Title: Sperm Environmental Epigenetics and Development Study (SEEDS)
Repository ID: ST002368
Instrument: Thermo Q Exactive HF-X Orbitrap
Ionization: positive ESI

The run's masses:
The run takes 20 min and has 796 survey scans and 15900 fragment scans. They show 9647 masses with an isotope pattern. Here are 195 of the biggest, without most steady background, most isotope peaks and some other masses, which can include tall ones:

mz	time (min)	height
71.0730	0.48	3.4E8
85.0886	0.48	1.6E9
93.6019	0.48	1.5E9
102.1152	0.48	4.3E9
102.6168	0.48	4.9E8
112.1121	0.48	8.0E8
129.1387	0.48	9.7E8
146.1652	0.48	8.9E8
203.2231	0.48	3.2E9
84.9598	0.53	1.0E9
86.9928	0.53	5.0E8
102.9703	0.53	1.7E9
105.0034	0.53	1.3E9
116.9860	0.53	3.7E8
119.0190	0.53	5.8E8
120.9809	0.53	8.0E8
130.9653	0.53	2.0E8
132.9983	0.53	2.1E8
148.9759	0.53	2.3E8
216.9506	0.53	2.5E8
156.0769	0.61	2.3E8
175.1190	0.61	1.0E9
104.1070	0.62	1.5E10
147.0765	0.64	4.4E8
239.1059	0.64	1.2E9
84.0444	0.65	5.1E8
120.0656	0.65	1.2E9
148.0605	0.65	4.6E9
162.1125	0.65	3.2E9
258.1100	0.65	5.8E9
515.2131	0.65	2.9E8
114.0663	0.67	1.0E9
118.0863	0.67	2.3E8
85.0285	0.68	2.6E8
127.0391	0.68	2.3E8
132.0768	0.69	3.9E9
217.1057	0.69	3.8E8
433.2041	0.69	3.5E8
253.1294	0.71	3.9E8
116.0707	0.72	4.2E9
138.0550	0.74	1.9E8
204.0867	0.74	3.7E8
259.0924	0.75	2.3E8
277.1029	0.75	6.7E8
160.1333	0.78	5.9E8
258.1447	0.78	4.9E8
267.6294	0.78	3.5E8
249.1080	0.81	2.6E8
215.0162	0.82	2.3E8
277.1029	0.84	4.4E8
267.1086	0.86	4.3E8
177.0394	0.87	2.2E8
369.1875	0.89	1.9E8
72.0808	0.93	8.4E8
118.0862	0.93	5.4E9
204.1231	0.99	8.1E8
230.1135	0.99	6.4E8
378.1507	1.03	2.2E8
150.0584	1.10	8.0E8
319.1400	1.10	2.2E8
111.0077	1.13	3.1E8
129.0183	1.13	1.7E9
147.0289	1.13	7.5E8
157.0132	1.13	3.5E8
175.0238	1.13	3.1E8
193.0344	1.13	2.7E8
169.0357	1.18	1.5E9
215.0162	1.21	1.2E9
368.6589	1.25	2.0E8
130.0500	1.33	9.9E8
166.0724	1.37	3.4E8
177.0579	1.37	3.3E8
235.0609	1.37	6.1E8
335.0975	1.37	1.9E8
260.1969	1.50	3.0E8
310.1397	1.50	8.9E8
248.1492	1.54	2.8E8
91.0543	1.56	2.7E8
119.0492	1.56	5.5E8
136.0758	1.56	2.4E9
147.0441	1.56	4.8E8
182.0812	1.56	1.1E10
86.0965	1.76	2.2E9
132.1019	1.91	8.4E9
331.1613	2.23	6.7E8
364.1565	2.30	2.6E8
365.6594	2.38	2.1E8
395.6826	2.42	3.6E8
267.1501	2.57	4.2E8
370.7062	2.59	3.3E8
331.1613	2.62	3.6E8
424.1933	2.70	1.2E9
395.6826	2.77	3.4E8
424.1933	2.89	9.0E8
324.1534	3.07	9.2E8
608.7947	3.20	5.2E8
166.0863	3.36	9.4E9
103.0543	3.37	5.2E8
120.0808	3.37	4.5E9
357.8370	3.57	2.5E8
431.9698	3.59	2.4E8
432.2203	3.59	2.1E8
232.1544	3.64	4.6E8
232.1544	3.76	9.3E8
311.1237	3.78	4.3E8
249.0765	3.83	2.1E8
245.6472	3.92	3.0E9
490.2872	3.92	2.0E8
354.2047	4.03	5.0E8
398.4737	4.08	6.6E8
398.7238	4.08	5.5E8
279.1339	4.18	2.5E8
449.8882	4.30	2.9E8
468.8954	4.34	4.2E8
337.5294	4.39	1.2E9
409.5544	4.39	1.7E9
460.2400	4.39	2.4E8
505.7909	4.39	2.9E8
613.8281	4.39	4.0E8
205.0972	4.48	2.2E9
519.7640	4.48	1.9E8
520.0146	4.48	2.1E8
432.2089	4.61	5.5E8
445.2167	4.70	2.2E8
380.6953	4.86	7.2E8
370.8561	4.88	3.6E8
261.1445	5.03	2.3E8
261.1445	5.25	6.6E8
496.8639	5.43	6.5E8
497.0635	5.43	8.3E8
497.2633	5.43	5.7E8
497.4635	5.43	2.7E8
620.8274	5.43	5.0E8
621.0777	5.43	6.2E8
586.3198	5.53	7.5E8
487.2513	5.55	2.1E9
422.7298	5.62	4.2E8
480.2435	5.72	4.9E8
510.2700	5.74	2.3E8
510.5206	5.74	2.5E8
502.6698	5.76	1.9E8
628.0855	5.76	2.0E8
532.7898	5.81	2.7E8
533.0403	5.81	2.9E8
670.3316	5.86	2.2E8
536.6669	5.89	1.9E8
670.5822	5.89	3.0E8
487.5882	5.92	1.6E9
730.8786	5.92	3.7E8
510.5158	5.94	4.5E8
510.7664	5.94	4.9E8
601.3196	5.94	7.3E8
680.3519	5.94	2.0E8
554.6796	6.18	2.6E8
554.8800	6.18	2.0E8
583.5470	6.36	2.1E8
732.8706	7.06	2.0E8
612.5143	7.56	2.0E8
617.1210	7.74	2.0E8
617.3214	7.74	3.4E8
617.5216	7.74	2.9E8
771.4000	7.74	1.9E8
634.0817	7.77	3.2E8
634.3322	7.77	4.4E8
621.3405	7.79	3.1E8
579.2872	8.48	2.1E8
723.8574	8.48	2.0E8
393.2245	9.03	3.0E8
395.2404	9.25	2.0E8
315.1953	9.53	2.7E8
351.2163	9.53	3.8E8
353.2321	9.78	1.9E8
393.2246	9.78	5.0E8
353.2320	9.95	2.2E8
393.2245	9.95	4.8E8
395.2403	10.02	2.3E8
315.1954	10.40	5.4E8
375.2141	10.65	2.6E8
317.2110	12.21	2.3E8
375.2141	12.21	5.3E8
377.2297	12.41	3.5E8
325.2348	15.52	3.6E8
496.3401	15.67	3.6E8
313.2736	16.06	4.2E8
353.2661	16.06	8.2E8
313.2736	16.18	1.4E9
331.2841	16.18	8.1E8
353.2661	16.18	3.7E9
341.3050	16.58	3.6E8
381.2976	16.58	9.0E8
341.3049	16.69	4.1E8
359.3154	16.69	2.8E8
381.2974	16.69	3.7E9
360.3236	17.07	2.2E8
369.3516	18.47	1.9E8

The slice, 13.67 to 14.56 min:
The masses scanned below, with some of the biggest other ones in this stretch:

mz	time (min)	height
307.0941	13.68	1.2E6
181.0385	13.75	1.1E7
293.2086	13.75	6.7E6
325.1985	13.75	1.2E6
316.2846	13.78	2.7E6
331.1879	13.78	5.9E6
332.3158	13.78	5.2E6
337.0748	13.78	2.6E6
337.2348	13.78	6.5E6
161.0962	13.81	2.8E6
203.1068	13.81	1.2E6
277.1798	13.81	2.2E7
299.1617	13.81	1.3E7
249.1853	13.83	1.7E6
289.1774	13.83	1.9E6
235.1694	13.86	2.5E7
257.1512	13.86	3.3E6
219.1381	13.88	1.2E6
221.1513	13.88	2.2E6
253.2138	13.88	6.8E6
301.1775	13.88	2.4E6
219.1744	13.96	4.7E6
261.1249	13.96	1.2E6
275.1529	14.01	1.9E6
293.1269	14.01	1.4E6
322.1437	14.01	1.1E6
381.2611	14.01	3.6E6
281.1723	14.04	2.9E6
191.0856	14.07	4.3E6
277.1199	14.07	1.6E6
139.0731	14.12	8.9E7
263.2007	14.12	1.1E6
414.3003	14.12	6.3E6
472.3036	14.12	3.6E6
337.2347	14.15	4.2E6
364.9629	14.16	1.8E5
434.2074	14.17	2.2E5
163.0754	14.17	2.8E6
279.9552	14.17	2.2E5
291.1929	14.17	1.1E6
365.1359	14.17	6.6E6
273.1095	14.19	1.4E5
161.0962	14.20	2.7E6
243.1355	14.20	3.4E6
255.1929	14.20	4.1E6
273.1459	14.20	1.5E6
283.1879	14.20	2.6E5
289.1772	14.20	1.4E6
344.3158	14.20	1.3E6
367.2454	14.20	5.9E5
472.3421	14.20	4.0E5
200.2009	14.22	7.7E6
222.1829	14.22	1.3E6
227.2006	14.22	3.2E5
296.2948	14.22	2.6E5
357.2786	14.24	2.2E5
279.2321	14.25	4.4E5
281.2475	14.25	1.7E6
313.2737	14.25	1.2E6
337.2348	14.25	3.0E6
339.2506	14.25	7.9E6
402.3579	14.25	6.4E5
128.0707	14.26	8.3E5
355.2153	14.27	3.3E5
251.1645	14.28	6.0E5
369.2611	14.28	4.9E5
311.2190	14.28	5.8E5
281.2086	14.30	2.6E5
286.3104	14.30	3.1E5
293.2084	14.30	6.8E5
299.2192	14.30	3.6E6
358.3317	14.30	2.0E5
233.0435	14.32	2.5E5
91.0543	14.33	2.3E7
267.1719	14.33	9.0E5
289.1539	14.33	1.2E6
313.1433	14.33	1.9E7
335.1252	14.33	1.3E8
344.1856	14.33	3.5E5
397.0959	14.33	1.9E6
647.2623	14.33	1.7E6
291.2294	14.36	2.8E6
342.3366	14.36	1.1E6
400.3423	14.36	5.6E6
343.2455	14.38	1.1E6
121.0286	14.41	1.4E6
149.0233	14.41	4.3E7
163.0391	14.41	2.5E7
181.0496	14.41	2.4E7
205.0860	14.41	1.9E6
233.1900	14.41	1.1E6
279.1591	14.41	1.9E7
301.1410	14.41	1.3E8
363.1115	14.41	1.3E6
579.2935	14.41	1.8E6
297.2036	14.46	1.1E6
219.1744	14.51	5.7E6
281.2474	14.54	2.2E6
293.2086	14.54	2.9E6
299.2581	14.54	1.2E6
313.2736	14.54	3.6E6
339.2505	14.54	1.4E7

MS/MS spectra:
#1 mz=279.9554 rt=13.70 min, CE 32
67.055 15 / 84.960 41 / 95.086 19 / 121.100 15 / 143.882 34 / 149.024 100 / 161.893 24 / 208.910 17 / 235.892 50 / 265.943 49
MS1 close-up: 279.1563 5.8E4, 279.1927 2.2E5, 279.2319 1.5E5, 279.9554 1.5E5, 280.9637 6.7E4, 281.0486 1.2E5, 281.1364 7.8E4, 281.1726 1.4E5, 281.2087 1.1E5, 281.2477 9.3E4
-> Likely inorganic or metal-containing ion. This scan alone may not settle the call. The spectrum may be mixed.

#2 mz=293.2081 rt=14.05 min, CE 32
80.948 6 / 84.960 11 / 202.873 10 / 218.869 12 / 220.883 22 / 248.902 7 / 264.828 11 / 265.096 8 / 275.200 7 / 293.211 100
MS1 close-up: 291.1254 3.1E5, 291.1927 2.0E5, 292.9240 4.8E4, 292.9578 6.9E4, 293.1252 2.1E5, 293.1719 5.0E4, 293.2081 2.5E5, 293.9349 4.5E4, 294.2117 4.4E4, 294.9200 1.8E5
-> Likely inorganic or metal-containing ion. This scan alone may not settle the call. The spectrum may be mixed.

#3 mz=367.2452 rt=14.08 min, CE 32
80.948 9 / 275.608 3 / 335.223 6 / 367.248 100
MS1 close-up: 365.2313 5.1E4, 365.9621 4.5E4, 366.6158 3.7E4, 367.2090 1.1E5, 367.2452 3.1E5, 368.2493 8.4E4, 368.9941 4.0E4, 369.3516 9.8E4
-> Tentative composition C19H36NaO5+. Another ion of the same compound would help confirm this.

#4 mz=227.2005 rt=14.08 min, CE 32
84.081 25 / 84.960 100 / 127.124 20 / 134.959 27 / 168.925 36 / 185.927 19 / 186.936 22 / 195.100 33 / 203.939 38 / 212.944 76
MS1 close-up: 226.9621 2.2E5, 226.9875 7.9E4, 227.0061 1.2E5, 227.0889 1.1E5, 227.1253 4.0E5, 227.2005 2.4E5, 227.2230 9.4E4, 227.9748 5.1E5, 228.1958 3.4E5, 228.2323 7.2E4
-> No formula scored well. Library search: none. The spectrum may be mixed.

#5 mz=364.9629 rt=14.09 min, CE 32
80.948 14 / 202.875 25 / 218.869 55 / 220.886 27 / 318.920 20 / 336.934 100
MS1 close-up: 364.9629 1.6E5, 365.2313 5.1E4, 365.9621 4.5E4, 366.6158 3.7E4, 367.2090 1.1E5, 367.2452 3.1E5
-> Likely inorganic or metal-containing ion.

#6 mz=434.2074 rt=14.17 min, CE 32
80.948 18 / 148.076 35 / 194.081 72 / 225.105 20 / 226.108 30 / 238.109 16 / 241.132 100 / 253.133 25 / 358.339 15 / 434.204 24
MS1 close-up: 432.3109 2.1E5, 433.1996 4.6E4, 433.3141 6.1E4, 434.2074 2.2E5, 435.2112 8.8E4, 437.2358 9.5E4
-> Tentative composition C25H28N3O4+.

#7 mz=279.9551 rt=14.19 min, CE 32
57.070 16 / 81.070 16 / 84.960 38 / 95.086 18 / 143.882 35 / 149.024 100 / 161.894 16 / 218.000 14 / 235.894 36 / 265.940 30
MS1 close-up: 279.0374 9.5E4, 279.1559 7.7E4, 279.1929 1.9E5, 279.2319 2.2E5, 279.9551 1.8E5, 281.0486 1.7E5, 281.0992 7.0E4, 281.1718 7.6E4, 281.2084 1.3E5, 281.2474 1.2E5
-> Likely inorganic or metal-containing ion. The spectrum may be mixed.

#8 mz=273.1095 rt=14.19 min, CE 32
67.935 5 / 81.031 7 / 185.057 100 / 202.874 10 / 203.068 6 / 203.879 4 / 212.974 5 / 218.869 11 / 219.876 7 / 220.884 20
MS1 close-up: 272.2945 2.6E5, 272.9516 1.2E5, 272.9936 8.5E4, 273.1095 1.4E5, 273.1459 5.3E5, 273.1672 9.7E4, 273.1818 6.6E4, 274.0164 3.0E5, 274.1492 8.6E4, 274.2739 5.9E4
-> Tentative composition C14H18NaO4+. The spectrum may be mixed.
Peaks:
- m/z 203.068 C10H12NaO3+ (C4H6O lost)
- m/z 185.057 C10H10NaO2+ (C4H8O2 lost)
- m/z 81.031 C3H6NaO+

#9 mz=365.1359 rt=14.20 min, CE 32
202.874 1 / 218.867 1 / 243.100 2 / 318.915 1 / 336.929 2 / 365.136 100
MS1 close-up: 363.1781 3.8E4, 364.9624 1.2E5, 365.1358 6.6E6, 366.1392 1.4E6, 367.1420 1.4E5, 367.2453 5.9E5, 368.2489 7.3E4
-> Composition C20H22NaO5+; not identified further. Another ion of the same compound would help confirm this.

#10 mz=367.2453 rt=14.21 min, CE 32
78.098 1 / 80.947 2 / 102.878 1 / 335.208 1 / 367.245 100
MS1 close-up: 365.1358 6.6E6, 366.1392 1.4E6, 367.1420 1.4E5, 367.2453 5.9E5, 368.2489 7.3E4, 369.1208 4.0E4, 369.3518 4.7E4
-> Composition C19H36NaO5+; not identified further. Another ion of the same compound would help confirm this.

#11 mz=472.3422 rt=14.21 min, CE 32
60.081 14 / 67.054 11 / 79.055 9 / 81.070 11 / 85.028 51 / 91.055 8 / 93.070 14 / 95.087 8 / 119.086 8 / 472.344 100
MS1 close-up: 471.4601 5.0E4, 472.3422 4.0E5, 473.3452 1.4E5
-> [M]+ of C29H46NO4. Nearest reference: CAR 22:6; the fit is partial. Double-bond position and branching are not determined.
Peaks:
- m/z 472.344 C29H46NO4+ (precursor)
- m/z 93.070 C7H9+
- m/z 91.055 C7H7+
- m/z 85.028 C4H5O2+
- m/z 81.070 C6H9+
- m/z 79.055 C6H7+

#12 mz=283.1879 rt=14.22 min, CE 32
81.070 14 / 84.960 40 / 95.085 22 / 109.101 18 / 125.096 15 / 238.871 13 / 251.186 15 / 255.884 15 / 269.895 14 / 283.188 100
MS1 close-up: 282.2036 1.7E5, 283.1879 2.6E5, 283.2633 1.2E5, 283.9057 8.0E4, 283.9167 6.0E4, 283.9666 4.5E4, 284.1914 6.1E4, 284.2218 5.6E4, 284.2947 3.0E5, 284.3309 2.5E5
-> Low-mass fragments fit 81.070 C6H9+. No formula scored well. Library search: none. The spectrum may be mixed.

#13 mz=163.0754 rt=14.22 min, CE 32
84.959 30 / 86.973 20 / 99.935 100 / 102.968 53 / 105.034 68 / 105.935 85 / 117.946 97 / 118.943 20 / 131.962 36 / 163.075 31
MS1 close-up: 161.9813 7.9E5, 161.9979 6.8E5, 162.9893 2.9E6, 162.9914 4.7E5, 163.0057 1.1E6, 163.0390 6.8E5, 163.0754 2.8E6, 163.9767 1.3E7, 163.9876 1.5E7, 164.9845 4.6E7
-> Likely inorganic or metal-containing ion. The spectrum may be mixed.

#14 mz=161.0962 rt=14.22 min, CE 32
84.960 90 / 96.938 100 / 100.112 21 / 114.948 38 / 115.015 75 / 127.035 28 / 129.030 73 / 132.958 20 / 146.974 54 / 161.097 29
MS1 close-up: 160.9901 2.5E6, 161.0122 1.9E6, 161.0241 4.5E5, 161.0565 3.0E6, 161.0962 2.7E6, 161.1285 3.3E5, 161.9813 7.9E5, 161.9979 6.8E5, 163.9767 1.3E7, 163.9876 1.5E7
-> Tentative composition C11H13O+. May be an in-source fragment. Some main peaks are unassigned, so the spectrum may be mixed. The spectrum may be mixed.

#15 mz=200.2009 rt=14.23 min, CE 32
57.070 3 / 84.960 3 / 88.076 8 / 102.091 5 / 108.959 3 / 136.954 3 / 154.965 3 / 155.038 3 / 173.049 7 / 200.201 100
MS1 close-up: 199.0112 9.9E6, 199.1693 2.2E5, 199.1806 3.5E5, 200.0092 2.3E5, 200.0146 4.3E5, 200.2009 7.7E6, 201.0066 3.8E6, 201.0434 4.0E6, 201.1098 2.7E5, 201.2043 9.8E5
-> Ion C12H26NO+, likely [M+H]+ of C12H25NO; structure open.

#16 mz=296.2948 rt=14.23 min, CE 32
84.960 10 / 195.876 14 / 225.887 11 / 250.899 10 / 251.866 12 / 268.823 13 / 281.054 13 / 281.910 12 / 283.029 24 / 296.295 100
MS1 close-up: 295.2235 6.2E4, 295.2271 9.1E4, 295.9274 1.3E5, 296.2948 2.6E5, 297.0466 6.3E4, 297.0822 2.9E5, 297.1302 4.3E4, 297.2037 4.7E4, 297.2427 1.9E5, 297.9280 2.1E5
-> Composition C19H38NO+; not identified further. Another ion of the same compound would help confirm this.

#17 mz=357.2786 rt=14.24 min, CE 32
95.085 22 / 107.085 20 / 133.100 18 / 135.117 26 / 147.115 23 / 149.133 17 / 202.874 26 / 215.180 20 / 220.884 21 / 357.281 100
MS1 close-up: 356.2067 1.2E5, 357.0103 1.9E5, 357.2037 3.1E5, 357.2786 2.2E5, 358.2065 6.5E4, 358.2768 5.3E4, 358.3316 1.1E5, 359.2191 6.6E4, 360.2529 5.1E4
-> Tentative composition C24H37O2+. The spectrum may be mixed.
Peaks:
- m/z 357.281 C24H37O2+ (precursor)
- m/z 215.180 C16H23+
- m/z 149.133 C11H17+
- m/z 135.117 C10H15+
- m/z 133.100 C10H13+
- m/z 107.085 C8H11+
- m/z 95.085 C7H11+

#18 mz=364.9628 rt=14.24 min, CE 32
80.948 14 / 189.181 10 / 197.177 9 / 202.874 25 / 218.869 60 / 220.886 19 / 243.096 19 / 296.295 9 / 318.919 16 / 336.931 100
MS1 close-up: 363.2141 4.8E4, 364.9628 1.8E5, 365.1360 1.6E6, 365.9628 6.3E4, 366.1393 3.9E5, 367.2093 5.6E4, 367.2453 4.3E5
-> Likely inorganic or metal-containing ion. The spectrum may be mixed.

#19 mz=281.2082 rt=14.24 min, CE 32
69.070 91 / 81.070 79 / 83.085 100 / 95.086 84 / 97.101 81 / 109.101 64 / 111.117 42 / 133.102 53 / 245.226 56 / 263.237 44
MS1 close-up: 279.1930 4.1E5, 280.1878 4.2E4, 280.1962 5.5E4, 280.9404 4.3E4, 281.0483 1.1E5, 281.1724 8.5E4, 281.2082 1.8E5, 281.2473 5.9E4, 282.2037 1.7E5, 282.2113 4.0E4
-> Low-mass fragments fit 111.117 C8H15+, 97.101 C7H13+, 83.085 C6H11+, 81.070 C6H9+, 69.070 C5H9+. No formula scored well. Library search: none. The spectrum may be mixed.

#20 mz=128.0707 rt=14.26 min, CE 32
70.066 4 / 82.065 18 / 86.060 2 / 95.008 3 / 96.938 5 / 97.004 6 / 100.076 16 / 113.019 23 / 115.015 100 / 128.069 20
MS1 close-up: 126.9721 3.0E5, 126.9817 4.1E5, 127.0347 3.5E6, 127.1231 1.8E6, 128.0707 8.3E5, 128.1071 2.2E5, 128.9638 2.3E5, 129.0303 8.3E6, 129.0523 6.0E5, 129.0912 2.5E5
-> Composition C6H10NO2+; not identified further. This scan alone may not settle the call. Some main peaks are unassigned, so the spectrum may be mixed.

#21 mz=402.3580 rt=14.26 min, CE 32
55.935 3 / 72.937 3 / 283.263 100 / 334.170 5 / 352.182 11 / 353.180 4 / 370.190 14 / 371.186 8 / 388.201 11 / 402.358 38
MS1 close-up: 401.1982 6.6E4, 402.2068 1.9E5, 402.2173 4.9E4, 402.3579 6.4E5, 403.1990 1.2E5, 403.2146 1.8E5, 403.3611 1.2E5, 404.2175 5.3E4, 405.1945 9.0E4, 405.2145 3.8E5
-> Composition C23H48NO4+; not identified further.
Chance of each structure:
- 2-hexadecanoyloxyethyl-bis(2-hydroxyethyl)-methylazanium, CCCCCCCCCCCCCCCC(=O)OCC[N+](C)(CCO)CCO as [M]+ 0.45
- 2-(2-prop-2-enoxyethoxy)ethyl hexadecanoate, C=CCOCCOCCOC(=O)CCCCCCCCCCCCCCC as [M+NH4]+ 0.05
- 2-[2-[2-(methylamino)ethoxy]ethoxy]ethyl hexadecanoate, CCCCCCCCCCCCCCCC(=O)OCCOCCOCCNC as [M+H]+ 0.05
- other 0.45
Peaks:
- m/z 402.358 C23H48NO4+ (precursor)
- m/z 283.263 C18H35O2+

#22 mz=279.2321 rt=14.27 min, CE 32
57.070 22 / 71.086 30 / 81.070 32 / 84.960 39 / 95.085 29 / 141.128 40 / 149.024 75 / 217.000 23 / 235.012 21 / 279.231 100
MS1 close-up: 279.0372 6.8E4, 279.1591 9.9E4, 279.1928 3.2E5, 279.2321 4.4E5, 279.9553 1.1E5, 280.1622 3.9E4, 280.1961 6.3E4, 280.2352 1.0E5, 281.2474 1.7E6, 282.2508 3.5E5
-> Composition C18H31O2+; not identified further. The spectrum may be mixed.
Peaks:
- m/z 279.231 C18H31O2+ (precursor)
- m/z 141.128 C9H17O+
- m/z 95.085 C7H11+
- m/z 81.070 C6H9+
- m/z 71.086 C5H11+
- m/z 57.070 C4H9+

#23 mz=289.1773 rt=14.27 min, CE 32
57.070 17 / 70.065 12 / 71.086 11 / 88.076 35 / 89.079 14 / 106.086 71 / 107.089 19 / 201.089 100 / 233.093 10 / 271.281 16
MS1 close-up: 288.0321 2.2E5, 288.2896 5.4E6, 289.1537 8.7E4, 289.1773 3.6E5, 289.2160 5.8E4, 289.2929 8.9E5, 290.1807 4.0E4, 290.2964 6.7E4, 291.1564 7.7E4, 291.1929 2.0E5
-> Low-mass fragments fit 106.086 C4H12NO2+, 88.076 C4H10NO+, 71.086 C5H11+, 70.065 C4H8N+, 57.070 C4H9+. No formula scored well. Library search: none. The spectrum may be mixed.

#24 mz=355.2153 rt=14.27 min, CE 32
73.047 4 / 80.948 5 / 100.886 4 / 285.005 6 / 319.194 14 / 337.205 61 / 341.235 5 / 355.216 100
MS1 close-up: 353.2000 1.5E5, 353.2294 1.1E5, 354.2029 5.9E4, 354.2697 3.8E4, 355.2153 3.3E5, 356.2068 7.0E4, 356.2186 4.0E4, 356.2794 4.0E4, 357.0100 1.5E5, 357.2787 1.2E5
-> Losses from the precursor: H2O to 337.205, 2 H2O to 319.194. No formula scored well. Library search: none.

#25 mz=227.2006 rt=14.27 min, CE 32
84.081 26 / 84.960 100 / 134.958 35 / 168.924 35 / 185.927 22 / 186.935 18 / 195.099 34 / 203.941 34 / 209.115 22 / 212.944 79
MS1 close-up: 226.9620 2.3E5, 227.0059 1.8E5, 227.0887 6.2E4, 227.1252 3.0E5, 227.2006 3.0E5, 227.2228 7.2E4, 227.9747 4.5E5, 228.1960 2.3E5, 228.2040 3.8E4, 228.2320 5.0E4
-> No formula scored well. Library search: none. The spectrum may be mixed.

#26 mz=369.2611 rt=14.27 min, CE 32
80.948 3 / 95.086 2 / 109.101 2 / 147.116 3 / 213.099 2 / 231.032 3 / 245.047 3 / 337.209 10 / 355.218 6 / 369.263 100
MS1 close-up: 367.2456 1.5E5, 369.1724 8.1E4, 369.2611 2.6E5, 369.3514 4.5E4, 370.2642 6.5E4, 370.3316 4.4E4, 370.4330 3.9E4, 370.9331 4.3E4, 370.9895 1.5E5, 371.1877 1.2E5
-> Low-mass fragments fit 109.101 C8H13+, 95.086 C7H11+. No formula scored well. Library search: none.

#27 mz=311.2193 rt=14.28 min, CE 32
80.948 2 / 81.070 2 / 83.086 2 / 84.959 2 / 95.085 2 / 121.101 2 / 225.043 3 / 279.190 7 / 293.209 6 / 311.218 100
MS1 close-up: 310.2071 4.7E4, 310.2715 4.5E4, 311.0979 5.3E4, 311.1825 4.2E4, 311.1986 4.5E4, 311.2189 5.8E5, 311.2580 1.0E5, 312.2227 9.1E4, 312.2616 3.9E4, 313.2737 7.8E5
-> Ion C16H32NaO4+, likely [M+Na]+ of C16H32O4; structure open.

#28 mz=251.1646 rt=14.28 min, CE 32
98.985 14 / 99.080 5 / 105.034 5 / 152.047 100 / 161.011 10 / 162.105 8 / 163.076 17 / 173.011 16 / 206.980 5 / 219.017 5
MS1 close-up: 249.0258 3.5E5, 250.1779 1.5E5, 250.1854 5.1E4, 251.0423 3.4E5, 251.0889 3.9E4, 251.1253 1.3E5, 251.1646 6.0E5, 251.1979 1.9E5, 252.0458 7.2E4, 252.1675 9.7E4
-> Tentative composition C15H23O3+. The spectrum may be mixed.
Peaks:
- m/z 163.076 C10H11O2+ (C5H12O lost)
- m/z 152.047 C8H8O3+•
- m/z 105.034 C7H5O+
- m/z 99.080 C6H11O+

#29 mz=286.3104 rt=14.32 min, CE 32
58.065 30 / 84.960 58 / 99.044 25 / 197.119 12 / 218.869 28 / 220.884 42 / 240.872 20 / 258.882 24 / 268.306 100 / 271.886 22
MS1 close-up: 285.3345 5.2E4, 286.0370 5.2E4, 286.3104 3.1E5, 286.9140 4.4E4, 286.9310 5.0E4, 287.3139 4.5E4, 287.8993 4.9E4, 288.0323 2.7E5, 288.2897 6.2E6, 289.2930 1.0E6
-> Low-mass fragments fit 58.065 C3H8N+. No formula scored well. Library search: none.

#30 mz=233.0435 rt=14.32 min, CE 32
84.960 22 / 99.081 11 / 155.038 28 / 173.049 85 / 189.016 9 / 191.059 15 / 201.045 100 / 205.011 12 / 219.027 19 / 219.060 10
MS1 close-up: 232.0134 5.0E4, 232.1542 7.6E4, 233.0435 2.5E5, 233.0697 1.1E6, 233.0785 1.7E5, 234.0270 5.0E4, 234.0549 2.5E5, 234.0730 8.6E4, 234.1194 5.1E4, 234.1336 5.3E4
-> No formula scored well. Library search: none. The spectrum may be mixed.

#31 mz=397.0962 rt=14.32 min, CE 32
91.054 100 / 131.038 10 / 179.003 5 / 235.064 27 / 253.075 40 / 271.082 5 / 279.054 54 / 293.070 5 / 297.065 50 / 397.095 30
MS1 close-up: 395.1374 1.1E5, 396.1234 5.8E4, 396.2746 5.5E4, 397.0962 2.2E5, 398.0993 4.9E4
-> Low-mass fragments fit 91.054 C7H7+. Often a marker: 91.054 (benzyl or tropylium); isomers are possible. Candidate ion formulas, none certain: C19H17N4O4S+, score 0.28. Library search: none.

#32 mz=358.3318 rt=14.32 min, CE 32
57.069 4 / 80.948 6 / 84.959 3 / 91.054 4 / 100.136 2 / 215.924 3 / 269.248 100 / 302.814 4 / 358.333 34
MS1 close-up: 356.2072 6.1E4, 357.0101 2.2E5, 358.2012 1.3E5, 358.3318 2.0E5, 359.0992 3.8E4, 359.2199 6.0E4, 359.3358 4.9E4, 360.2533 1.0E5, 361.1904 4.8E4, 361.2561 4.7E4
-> Composition C21H44NO3+; not identified further.
Peaks:
- m/z 358.333 C21H44NO3+ (precursor)
- m/z 269.248 C17H33O2+ (C4H11NO lost)
- m/z 91.054 C7H7+

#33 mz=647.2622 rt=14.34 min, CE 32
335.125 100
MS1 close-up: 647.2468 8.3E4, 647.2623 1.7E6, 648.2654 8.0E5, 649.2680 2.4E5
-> Tentative composition C38H40NaO8+.
Peaks:
- m/z 335.125 C19H20NaO4+

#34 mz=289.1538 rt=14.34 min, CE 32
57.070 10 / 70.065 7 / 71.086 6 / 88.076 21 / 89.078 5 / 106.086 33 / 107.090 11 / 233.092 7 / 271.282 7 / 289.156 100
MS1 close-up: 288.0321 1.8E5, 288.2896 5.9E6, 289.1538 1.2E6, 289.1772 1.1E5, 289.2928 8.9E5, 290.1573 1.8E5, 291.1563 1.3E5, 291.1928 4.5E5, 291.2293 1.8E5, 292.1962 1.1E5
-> Losses from the precursor: C4H8 to 233.092. Low-mass fragments fit 106.086 C4H12NO2+, 88.076 C4H10NO+, 71.086 C5H11+, 70.065 C4H8N+, 57.070 C4H9+. Often a marker: 70.065 (proline immonium); isomers are possible. No formula scored well. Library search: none.

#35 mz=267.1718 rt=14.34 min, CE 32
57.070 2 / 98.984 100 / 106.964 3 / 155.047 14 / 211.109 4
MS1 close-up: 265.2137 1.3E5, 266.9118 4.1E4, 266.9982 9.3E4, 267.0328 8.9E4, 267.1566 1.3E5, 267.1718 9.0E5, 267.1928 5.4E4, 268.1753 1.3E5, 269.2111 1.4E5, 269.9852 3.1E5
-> Best structure, with high confidence: Tributyl phosphate, CCCCOP(=O)(OCCCC)OCCCC (C12H27O4P, [M+H]+). Likely class: Organic phosphoric acids and derivatives.
Chance of each structure for C12H27O4P [M+H]+:
- Tributyl phosphate, CCCCOP(=O)(OCCCC)OCCCC 0.91
- other 0.09
Peaks:
- m/z 211.109 C8H20O4P+ (C4H8 lost)
- m/z 155.047 C4H12O4P+
- m/z 98.984 H4O4P+

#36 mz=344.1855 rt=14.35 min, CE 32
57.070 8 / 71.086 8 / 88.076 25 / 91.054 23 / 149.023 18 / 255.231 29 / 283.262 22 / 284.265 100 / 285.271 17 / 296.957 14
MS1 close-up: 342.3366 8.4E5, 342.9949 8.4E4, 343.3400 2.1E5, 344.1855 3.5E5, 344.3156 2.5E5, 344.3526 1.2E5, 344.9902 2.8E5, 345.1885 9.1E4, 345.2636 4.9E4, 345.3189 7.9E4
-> Tentative composition C20H26NO4+. The spectrum may be mixed.

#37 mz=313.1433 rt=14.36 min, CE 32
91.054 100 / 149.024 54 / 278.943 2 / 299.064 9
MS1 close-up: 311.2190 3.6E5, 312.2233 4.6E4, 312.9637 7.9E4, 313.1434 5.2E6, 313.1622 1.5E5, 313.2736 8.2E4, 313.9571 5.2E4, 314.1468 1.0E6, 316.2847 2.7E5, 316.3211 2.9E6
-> Likely Benzyl butyl phthalate, CCCCOC(=O)c1ccccc1C(=O)OCc1ccccc1 or a close isomer (C19H20O4, [M+H]+).
Peaks:
- m/z 149.024 C8H5O3+
- m/z 91.054 C7H7+

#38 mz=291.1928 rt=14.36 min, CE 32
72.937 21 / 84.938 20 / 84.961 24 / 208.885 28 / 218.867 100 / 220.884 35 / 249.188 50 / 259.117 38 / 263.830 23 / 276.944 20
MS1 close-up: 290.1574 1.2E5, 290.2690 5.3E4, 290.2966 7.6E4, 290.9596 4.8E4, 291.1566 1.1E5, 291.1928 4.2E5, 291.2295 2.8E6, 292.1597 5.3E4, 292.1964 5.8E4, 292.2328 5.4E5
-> Composition C16H28NaO3+; not identified further. Another ion of the same compound would help confirm this. The spectrum may be mixed.

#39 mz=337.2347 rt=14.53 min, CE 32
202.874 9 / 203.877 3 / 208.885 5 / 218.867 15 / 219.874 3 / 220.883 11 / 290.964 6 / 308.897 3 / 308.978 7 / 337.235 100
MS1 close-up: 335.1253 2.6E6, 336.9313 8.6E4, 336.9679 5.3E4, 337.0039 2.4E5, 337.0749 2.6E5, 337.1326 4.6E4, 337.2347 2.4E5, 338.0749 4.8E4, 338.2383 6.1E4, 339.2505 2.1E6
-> Composition C18H34NaO4+; not identified further. Another ion of the same compound would help confirm this. The spectrum may be mixed.

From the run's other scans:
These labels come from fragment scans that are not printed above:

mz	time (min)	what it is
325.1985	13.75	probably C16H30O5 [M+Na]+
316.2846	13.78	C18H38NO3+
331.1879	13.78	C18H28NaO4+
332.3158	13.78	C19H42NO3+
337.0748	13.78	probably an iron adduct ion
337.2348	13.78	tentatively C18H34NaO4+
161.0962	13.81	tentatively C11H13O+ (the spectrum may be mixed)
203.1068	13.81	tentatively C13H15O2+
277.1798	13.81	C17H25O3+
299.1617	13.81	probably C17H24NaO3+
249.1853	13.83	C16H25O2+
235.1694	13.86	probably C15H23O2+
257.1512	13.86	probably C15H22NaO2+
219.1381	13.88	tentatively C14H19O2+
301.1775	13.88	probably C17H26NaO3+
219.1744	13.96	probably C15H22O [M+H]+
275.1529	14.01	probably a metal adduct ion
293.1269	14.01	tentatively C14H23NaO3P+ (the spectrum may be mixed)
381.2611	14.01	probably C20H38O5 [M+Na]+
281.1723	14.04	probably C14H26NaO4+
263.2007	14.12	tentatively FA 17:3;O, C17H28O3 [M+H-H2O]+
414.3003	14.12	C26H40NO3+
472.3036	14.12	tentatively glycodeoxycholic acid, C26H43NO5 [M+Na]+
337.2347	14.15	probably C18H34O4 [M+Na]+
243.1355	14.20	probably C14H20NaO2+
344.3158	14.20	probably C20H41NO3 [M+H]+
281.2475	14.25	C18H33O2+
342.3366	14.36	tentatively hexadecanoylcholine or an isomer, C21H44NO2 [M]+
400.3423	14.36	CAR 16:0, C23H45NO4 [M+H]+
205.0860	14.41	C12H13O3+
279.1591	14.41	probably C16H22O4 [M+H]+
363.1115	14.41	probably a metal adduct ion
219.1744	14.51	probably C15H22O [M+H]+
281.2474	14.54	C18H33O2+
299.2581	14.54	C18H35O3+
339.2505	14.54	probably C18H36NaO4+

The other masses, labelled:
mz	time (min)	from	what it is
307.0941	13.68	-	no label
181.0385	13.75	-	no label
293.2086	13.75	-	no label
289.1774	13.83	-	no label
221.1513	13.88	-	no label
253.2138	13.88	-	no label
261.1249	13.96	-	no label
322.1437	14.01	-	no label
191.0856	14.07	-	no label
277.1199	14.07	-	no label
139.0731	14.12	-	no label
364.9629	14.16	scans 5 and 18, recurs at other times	probably an inorganic or metal-containing ion (perhaps background, or a peak's tail)
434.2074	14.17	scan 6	tentatively C25H28N3O4+
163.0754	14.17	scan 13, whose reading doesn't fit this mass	no label
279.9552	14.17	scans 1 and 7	probably an inorganic or metal-containing ion
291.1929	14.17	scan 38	probably C16H28NaO3+ (the spectrum may be mixed)
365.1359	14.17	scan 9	probably C20H22NaO5+
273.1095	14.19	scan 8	tentatively C14H18NaO4+ (the spectrum may be mixed)
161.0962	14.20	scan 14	tentatively C11H13O+ (the spectrum may be mixed)
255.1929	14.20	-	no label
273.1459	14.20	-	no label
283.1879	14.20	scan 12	no label
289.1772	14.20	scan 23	no label
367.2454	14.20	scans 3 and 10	tentatively C19H36NaO5+
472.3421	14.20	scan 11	tentatively CAR 22:6 or an isomer, C29H46NO4 [M]+
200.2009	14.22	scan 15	probably C12H25NO [M+H]+
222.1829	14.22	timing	probably [M+Na]+ of the molecule that gives 200.2009 (C12H25NO)
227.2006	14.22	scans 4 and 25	no label
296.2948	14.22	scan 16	probably C19H38NO+
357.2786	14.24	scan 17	tentatively C24H37O2+ (the spectrum may be mixed)
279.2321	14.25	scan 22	C18H31O2+ (the spectrum may be mixed)
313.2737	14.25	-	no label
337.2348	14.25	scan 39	probably C18H34NaO4+ (the spectrum may be mixed)
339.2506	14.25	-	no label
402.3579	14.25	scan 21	C23H48NO4+
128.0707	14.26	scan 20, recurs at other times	probably C6H10NO2+ (the spectrum may be mixed) (perhaps background, or a peak's tail)
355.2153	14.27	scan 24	no label
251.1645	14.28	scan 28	tentatively C15H23O3+ (the spectrum may be mixed)
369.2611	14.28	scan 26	no label
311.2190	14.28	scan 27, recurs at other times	probably C16H32O4 [M+Na]+ (perhaps background, or a peak's tail)
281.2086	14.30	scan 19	no label
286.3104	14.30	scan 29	no label
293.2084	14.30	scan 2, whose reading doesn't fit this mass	no label
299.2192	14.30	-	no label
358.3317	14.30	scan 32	C21H44NO3+
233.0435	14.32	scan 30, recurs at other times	no label (perhaps background, or a peak's tail)
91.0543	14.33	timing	probably an in-source fragment of the molecule that gives 313.1433 (likely Benzyl butyl phthalate or an isomer), usually a lab contaminant
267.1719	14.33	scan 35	Tributyl phosphate, C12H27O4P [M+H]+, usually a lab contaminant
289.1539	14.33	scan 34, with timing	probably [M+Na]+ of the molecule that gives 267.1719 (Tributyl phosphate), usually a lab contaminant
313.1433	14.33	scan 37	likely Benzyl butyl phthalate or an isomer, C19H20O4 [M+H]+, usually a lab contaminant
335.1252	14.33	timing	probably [M+Na]+ of the molecule that gives 313.1433 (likely Benzyl butyl phthalate or an isomer), usually a lab contaminant
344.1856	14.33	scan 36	tentatively C20H26NO4+ (the spectrum may be mixed)
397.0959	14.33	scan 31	no label
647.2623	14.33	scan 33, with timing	probably [2M+Na]+ of the molecule that gives 313.1433 (likely Benzyl butyl phthalate or an isomer), usually a lab contaminant
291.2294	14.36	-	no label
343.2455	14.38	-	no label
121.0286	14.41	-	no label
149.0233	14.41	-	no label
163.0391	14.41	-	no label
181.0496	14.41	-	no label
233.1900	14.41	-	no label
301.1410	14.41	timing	probably [M+Na]+ of the molecule that gives 279.1591 (C16H22O4)
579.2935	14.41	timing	probably [2M+Na]+ of the molecule that gives 279.1591 (C16H22O4)
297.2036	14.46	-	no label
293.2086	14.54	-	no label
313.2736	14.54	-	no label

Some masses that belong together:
- At 14.22 min, 2 masses probably come from one molecule, C12H25NO: 200.2009 [M+H]+ and 222.1829 [M+Na]+.
- At 14.33 min, 4 masses probably come from one molecule, likely Benzyl butyl phthalate or an isomer (C19H20O4), usually a lab contaminant: 313.1433 [M+H]+, 335.1252 [M+Na]+, 647.2623 [2M+Na]+ and 91.0543 fragment.
- At 14.33 min, 2 masses probably come from one molecule, Tributyl phosphate (C12H27O4P), usually a lab contaminant: 267.1719 [M+H]+ and 289.1539 [M+Na]+.
- At 14.41 min, 3 masses probably come from one molecule, C16H22O4: 279.1591 [M+H]+, 301.1410 [M+Na]+ and 579.2935 [2M+Na]+.